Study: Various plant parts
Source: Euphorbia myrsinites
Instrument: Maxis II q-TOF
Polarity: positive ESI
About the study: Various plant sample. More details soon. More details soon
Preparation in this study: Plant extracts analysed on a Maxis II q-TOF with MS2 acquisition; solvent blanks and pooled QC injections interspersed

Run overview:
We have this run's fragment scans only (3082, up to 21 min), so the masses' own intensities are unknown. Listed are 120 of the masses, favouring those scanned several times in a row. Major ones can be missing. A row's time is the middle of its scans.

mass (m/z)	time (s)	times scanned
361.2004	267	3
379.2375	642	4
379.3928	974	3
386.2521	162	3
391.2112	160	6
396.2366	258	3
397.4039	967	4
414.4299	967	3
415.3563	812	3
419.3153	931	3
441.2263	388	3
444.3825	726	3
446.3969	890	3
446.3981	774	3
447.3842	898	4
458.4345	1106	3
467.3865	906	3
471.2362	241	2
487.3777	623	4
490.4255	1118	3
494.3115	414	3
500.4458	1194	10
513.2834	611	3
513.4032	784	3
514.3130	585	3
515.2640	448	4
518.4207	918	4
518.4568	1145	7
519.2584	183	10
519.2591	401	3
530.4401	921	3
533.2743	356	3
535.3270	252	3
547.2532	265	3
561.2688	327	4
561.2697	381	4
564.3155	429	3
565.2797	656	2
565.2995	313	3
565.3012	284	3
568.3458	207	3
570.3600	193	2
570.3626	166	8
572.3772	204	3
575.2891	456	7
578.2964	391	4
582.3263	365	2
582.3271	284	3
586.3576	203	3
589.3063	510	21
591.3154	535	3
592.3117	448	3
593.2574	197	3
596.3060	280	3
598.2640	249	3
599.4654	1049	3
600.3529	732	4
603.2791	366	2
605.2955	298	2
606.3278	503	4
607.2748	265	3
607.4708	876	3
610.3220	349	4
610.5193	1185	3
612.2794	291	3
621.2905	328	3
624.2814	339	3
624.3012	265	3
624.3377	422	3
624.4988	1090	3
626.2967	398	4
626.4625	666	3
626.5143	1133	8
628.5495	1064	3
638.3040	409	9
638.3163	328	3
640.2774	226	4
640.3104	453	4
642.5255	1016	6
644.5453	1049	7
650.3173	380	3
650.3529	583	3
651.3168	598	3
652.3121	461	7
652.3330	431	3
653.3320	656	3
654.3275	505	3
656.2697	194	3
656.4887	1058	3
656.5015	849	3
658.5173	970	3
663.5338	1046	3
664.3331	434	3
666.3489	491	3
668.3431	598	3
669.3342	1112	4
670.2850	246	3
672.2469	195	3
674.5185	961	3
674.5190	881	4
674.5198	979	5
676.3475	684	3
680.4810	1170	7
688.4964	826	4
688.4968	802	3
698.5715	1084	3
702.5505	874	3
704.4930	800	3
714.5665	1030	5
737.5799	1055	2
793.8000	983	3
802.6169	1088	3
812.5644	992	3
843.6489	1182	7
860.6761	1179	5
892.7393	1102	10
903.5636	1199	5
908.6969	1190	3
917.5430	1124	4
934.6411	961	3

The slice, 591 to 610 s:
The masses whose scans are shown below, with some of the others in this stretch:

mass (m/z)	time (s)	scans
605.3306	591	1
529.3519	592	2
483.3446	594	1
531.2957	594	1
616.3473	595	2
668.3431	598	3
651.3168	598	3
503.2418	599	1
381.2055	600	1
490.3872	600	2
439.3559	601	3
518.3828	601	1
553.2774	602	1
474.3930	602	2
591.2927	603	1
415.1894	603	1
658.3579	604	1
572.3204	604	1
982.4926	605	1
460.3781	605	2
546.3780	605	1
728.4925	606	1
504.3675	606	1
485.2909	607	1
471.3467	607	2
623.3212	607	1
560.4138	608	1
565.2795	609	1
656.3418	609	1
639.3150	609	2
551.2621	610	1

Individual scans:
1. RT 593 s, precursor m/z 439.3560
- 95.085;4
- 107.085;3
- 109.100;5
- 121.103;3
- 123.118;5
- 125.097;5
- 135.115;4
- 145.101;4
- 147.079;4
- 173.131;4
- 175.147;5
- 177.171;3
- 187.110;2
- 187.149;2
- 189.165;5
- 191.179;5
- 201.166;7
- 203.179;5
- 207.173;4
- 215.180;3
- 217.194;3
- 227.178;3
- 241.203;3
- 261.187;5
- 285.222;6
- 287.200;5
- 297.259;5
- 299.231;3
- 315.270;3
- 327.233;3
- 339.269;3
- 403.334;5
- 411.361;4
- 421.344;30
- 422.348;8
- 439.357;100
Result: The ion is C30H47O2+. Estimated probability 0.98.
Peak assignments: 95.085 C7H11+ | 107.085 C8H11+ | 109.100 C8H13+ | 135.115 C10H15+ | 145.101 C11H13+ | 173.131 C13H17+ | 175.147 C13H19+ | 187.110 C13H15O+ | 191.179 C14H23+ | 203.179 C15H23+ | 207.173 C14H23O+ | 215.180 C16H23+ | 217.194 C16H25+ | 227.178 C17H23+ | 285.222 C20H29O+ | 287.200 C19H27O2+ | 403.334 C30H43+ (loss of 2 H2O) | 411.361 C29H47O+ (loss of CO) | 421.344 C30H45O+ (loss of H2O) | 439.357 C30H47O2+ precursor

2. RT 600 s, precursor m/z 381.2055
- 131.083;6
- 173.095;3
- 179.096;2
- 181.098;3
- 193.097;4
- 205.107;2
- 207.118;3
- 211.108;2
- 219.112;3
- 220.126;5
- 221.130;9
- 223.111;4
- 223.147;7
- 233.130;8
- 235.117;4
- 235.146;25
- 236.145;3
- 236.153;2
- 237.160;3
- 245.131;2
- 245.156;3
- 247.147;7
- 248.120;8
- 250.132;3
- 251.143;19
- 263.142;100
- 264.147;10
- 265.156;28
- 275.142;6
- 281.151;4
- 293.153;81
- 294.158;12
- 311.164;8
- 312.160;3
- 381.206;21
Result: The ion is C24H29O4+. Estimated probability 0.97.
Peak assignments: 221.130 C17H17+ | 223.147 C17H19+ | 233.130 C18H17+ | 235.146 C18H19+ | 247.147 C19H19+ | 263.142 C19H19O+ | 265.156 C19H21O+ | 275.142 C20H19O+ | 281.151 C19H21O2+ | 293.153 C20H21O2+ (loss of C4H8O2) | 311.164 C20H23O3+ (loss of C4H6O) | 381.206 C24H29O4+ precursor

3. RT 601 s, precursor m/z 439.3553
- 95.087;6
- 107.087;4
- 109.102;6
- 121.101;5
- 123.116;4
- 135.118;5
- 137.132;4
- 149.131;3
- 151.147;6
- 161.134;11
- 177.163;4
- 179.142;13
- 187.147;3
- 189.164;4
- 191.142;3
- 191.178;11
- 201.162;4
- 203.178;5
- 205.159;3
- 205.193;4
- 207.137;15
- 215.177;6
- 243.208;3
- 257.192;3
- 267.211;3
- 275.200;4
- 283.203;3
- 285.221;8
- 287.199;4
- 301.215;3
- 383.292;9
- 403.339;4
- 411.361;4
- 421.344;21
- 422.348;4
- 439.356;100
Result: The ion is C30H47O2+. Estimated probability 1.00.
Peak assignments: 123.116 C9H15+ | 137.132 C10H17+ | 151.147 C11H19+ | 177.163 C13H21+ | 179.142 C12H19O+ | 187.147 C14H19+ | 189.164 C14H21+ | 191.142 C13H19O+ | 191.178 C14H23+ | 201.162 C15H21+ | 203.178 C15H23+ | 205.159 C14H21O+ | 205.193 C15H25+ | 207.137 C13H19O2+ | 243.208 C18H27+ | 267.211 C20H27+ | 275.200 C18H27O2+ | 283.203 C20H27O+ | 285.221 C20H29O+ | 287.199 C19H27O2+ | 301.215 C20H29O2+ | 383.292 C26H39O2+ (loss of C4H8) | 411.361 C29H47O+ (loss of CO) | 421.344 C30H45O+ (loss of H2O) | 439.356 C30H47O2+ precursor

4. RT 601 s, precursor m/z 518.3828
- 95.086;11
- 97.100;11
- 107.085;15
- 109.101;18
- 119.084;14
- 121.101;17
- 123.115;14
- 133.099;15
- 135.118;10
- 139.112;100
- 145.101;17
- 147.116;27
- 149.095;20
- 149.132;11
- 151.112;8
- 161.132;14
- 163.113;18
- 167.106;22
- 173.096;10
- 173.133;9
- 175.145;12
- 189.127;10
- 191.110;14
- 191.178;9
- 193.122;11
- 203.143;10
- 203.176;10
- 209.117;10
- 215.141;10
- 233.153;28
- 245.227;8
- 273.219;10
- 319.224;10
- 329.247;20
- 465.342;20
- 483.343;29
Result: Likely formula C31H48O5 ([M+NH4]+, ion C31H52NO5+). Estimated probability 0.95.
Peak assignments: 95.086 C7H11+ | 97.100 C7H13+ | 107.085 C8H11+ | 109.101 C8H13+ | 119.084 C9H11+ | 139.112 C9H15O+ | 145.101 C11H13+ | 147.116 C11H15+ | 149.095 C10H13O+ | 167.106 C10H15O2+ | 173.133 C13H17+ | 189.127 C13H17O+ | 191.178 C14H23+ | 193.122 C12H17O2+ | 209.117 C12H17O3+ | 215.141 C15H19O+ | 233.153 C15H21O2+ | 273.219 C19H29O+ | 319.224 C20H31O3+ | 329.247 C22H33O2+ | 465.342 C27H47NO5+• | 483.343 C31H47O4+ (loss of H2O + NH3)

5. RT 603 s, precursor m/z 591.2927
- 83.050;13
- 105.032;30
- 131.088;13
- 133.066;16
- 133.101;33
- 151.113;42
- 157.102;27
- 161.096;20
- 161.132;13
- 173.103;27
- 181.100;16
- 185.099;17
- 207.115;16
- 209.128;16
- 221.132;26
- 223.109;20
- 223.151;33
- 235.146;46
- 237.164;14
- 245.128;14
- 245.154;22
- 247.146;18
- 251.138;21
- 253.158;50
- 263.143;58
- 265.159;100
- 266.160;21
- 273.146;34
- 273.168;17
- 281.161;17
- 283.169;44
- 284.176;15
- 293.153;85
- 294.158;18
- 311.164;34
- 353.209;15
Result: Unassigned.

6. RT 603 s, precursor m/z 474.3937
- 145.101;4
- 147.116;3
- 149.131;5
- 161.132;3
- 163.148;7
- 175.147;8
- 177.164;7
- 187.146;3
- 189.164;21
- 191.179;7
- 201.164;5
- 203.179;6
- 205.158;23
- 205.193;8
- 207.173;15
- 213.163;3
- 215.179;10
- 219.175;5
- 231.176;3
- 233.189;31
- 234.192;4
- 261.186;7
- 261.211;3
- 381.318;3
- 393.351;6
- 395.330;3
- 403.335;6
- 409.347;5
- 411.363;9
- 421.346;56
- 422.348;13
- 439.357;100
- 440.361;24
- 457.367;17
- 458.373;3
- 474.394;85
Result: Likely formula C30H48O3 ([M+NH4]+, ion C30H52NO3+). Estimated probability 0.93.
Peak assignments: 145.101 C11H13+ | 163.148 C12H19+ | 175.147 C13H19+ | 177.164 C13H21+ | 191.179 C14H23+ | 201.164 C15H21+ | 203.179 C15H23+ | 205.158 C14H21O+ | 205.193 C15H25+ | 207.173 C14H23O+ | 215.179 C16H23+ | 233.189 C16H25O+ | 393.351 C29H45+ | 403.335 C30H43+ | 409.347 C29H45O+ | 421.346 C30H45O+ (loss of 2 H2O + NH3) | 439.357 C30H47O2+ (loss of H2O + NH3) | 457.367 C30H49O3+ (loss of NH3) | 474.394 C30H52NO3+ precursor

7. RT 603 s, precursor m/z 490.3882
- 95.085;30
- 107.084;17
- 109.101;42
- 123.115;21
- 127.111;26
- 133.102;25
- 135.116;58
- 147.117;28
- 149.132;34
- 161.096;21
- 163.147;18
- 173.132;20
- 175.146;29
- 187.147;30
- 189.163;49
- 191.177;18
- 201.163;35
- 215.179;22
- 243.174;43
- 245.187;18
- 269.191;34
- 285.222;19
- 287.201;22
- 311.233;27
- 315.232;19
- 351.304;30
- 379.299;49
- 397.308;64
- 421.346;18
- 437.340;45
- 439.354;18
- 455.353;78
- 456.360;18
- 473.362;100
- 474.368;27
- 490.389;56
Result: Likely formula C30H48O4 ([M+NH4]+, ion C30H52NO4+). Estimated probability 0.95.
Peak assignments: 95.085 C7H11+ | 107.084 C8H11+ | 109.101 C8H13+ | 127.111 C8H15O+ | 135.116 C10H15+ | 147.117 C11H15+ | 161.096 C11H13O+ | 163.147 C12H19+ | 173.132 C13H17+ | 175.146 C13H19+ | 187.147 C14H19+ | 189.163 C14H21+ | 201.163 C15H21+ | 215.179 C16H23+ | 243.174 C17H23O+ | 285.222 C20H29O+ | 287.201 C19H27O2+ | 315.232 C21H31O2+ | 379.299 C27H39O+ | 397.308 C27H41O2+ | 437.340 C30H45O2+ (loss of 2 H2O + NH3) | 456.360 C30H48O3+• | 473.362 C30H49O4+ (loss of NH3) | 490.389 C30H52NO4+ precursor

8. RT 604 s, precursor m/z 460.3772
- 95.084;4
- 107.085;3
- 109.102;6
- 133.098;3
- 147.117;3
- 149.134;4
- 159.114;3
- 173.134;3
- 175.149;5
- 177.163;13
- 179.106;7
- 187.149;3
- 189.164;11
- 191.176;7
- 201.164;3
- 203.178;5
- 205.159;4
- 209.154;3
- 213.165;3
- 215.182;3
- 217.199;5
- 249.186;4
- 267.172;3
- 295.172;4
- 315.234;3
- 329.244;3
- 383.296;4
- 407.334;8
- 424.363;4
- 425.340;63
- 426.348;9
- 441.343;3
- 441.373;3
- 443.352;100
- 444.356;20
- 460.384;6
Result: The ion is C29H50NO3+. Estimated probability 1.00.
Peak assignments: 177.163 C13H21+ | 179.106 C11H15O2+ | 189.164 C14H21+ | 203.178 C15H23+ | 425.340 C29H45O2+ (loss of H2O + NH3) | 443.352 C29H47O3+ (loss of NH3)

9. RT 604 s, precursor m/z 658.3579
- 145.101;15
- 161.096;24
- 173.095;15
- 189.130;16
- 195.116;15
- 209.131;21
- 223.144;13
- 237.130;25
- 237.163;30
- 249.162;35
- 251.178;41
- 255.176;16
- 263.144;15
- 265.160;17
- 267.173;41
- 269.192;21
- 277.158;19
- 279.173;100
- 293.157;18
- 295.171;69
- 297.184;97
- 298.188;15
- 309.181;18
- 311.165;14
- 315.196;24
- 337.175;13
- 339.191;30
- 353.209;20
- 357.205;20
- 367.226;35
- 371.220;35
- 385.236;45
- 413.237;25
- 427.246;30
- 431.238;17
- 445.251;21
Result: Ion formula probably C36H52NO10+. Estimated probability 0.54.
Peak assignments: 145.101 C11H13+ | 161.096 C11H13O+ | 173.095 C12H13O+ | 195.116 C15H15+ | 209.131 C16H17+ | 237.163 C18H21+ | 249.162 C19H21+ | 251.178 C19H23+ | 267.173 C19H23O+ | 277.158 C20H21O+ | 279.173 C20H23O+ | 293.157 C13H25O7+ | 297.184 C20H25O2+ | 311.165 C23H21N+• | 315.196 C20H27O3+ | 353.209 C23H29O3+ | 357.205 C22H29O4+ | 367.226 C24H31O3+ | 371.220 C23H31O4+ | 385.236 C24H33O4+ | 413.237 C18H37O10+ | 427.246 C26H35O5+

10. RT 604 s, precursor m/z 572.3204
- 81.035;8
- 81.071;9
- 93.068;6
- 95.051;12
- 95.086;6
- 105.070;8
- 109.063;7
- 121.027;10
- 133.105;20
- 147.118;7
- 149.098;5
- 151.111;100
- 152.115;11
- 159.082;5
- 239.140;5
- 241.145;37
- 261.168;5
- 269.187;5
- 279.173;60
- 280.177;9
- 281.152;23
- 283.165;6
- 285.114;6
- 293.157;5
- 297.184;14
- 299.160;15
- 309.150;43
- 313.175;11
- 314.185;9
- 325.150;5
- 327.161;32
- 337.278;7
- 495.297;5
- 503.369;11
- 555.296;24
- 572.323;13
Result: Ion formula probably C32H46NO8+. Estimated probability 0.57.
Peak assignments: 105.070 C8H9+ | 151.111 C10H15O+ | 241.145 C16H19NO+• | 261.168 C13H25O5+ | 269.187 C19H25O+ | 279.173 C20H23O+ | 281.152 C19H21O2+ | 293.157 C13H25O7+ | 297.184 C20H25O2+ | 309.150 C23H19N+• | 555.296 C32H43O8+ (loss of NH3) | 572.323 C32H46NO8+ precursor

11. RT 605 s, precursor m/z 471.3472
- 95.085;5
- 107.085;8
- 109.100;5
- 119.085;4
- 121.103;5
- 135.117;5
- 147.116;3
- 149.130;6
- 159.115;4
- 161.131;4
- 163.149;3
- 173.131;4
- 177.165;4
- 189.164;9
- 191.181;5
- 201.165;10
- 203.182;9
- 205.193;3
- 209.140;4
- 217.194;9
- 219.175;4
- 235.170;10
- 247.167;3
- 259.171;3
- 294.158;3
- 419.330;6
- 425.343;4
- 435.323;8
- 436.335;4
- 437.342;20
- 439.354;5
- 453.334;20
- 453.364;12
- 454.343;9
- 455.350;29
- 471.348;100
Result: Precursor loses H2O to 453.334. Fragments with one fitting formula: 173.131 C13H17+, 159.115 C12H15+, 147.116 C11H15+, 135.117 C10H15+, 119.085 C9H11+, 107.085 C8H11+, 95.085 C7H11+.

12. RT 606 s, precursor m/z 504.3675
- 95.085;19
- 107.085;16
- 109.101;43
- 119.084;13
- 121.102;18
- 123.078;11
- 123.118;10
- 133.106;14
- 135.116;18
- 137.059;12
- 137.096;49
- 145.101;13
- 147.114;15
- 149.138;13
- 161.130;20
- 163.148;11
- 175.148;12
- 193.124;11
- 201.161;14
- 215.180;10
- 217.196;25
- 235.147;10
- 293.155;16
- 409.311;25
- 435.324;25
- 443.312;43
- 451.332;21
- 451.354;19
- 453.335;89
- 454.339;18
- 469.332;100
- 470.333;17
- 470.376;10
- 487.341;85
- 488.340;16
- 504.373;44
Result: Likely formula C30H46O5 ([M+NH4]+, ion C30H50NO5+). Estimated probability 0.95.
Peak assignments: 95.085 C7H11+ | 107.085 C8H11+ | 109.101 C8H13+ | 135.116 C10H15+ | 137.059 C8H9O2+ | 137.096 C9H13O+ | 145.101 C11H13+ | 175.148 C13H19+ | 235.147 C18H19+ | 443.312 C28H43O4+ (loss of C2H7NO) | 469.332 C30H45O4+ (loss of H2O + NH3) | 487.341 C30H47O5+ (loss of NH3)

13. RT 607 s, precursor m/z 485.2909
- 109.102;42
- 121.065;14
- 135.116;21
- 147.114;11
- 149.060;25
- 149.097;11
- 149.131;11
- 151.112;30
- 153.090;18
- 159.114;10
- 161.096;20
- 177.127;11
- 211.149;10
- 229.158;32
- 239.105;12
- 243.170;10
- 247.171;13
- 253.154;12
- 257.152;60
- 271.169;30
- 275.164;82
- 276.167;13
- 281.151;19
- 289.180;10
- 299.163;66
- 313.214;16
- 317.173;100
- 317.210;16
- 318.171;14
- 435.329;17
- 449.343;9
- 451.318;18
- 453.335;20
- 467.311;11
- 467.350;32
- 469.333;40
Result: Candidate ion formulas, none certain: C29H41O6+, score 0.44. Fragments with one fitting formula: 151.112 C10H15O+, 135.116 C10H15+, 121.065 C8H9O+.

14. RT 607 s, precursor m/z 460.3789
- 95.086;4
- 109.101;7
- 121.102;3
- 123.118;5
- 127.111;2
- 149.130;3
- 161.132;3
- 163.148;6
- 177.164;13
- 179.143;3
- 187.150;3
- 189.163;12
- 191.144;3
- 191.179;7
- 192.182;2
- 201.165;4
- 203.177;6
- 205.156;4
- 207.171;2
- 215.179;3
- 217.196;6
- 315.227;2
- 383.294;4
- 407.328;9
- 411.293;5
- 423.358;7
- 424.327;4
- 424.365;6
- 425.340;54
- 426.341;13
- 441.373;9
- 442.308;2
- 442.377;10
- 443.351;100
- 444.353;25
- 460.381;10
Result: Likely formula C29H46O3 ([M+NH4]+, ion C29H50NO3+). This scan alone may not settle the call. Estimated probability 0.88.
Peak assignments: 95.086 C7H11+ | 109.101 C8H13+ | 163.148 C12H19+ | 177.164 C13H21+ | 189.163 C14H21+ | 191.179 C14H23+ | 407.328 C29H43O+ (loss of 2 H2O + NH3) | 425.340 C29H45O2+ (loss of H2O + NH3) | 443.351 C29H47O3+ (loss of NH3) | 460.381 C29H50NO3+ precursor

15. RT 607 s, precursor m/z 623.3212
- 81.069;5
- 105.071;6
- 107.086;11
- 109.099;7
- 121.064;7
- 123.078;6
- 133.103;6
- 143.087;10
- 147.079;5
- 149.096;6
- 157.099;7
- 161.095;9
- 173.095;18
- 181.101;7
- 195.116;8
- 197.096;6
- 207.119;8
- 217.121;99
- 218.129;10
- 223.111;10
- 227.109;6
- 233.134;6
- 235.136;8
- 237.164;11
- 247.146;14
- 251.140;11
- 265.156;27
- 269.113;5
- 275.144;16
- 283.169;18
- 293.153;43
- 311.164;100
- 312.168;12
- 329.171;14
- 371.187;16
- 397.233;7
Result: Fragments with one fitting formula: 149.096 C10H13O+, 121.064 C8H9O+.

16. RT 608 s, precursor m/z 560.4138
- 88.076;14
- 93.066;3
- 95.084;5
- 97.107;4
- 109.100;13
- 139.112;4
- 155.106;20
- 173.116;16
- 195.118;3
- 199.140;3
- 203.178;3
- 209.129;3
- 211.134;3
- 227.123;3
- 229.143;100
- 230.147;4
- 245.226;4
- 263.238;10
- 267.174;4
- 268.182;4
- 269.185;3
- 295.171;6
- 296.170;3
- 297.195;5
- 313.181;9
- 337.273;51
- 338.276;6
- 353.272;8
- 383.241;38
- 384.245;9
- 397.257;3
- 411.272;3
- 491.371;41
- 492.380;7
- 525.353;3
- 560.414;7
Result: Fragments with one fitting formula: 109.100 C8H13+, 88.076 C4H10NO+.

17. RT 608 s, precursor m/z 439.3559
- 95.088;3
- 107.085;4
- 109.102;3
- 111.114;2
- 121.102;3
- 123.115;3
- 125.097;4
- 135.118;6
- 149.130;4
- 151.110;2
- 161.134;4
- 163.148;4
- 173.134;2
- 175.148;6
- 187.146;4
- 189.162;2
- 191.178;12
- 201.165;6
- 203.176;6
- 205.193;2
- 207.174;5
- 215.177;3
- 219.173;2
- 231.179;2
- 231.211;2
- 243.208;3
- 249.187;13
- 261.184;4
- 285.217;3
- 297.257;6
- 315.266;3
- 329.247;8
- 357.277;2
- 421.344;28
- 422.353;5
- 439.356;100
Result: The ion is C30H47O2+. Estimated probability 1.00. Likely class: Prenol lipids.
Peak assignments: 107.085 C8H11+ | 123.115 C9H15+ | 151.110 C10H15O+ | 163.148 C12H19+ | 175.148 C13H19+ | 189.162 C14H21+ | 191.178 C14H23+ | 205.193 C15H25+ | 207.174 C14H23O+ | 219.173 C15H23O+ | 231.211 C17H27+ | 261.184 C17H25O2+ | 297.257 C22H33+ | 315.266 C22H35O+ | 329.247 C22H33O2+ | 357.277 C24H37O2+ (loss of C6H10) | 421.344 C30H45O+ (loss of H2O) | 422.353 C30H46O+• | 439.356 C30H47O2+ precursor

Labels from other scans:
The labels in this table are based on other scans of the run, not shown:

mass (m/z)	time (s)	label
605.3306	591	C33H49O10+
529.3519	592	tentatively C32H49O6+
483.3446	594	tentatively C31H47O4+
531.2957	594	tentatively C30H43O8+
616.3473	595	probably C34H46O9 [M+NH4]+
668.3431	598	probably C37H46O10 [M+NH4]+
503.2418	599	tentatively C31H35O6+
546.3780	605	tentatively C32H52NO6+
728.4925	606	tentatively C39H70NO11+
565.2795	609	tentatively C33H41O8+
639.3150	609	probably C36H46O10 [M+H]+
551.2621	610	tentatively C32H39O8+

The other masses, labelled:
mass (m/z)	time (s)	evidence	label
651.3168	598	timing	probably [M+H]+ of the molecule that gives 668.3431 (C37H46O10)
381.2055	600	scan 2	C24H29O4+
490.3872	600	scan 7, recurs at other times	probably C30H48O4 [M+NH4]+ (perhaps background, or a peak's tail)
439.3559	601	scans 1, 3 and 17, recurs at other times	C30H47O2+ (perhaps background, or a peak's tail)
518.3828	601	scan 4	probably C31H48O5 [M+NH4]+
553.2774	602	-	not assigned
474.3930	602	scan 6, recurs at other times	probably C30H48O3 [M+NH4]+ (perhaps background, or a peak's tail)
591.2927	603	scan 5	not assigned
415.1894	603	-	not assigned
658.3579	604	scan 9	tentatively C36H52NO10+
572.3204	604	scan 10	tentatively C32H46NO8+
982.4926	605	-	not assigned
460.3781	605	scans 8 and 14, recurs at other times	probably C29H46O3 [M+NH4]+ (perhaps background, or a peak's tail)
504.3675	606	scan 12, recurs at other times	probably C30H46O5 [M+NH4]+ (perhaps background, or a peak's tail)
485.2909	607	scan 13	not assigned
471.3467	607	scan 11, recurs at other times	not assigned (perhaps background, or a peak's tail)
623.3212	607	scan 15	not assigned
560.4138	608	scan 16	not assigned
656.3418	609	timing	probably [M+NH4]+ of the molecule that gives 639.3150 (C36H46O10)

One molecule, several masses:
- At 598 s, 2 masses probably come from one molecule, C37H46O10: 668.3431 [M+NH4]+ and 651.3168 [M+H]+.
- At 609 s, 2 masses probably come from one molecule, C36H46O10: 639.3150 [M+H]+ and 656.3418 [M+NH4]+.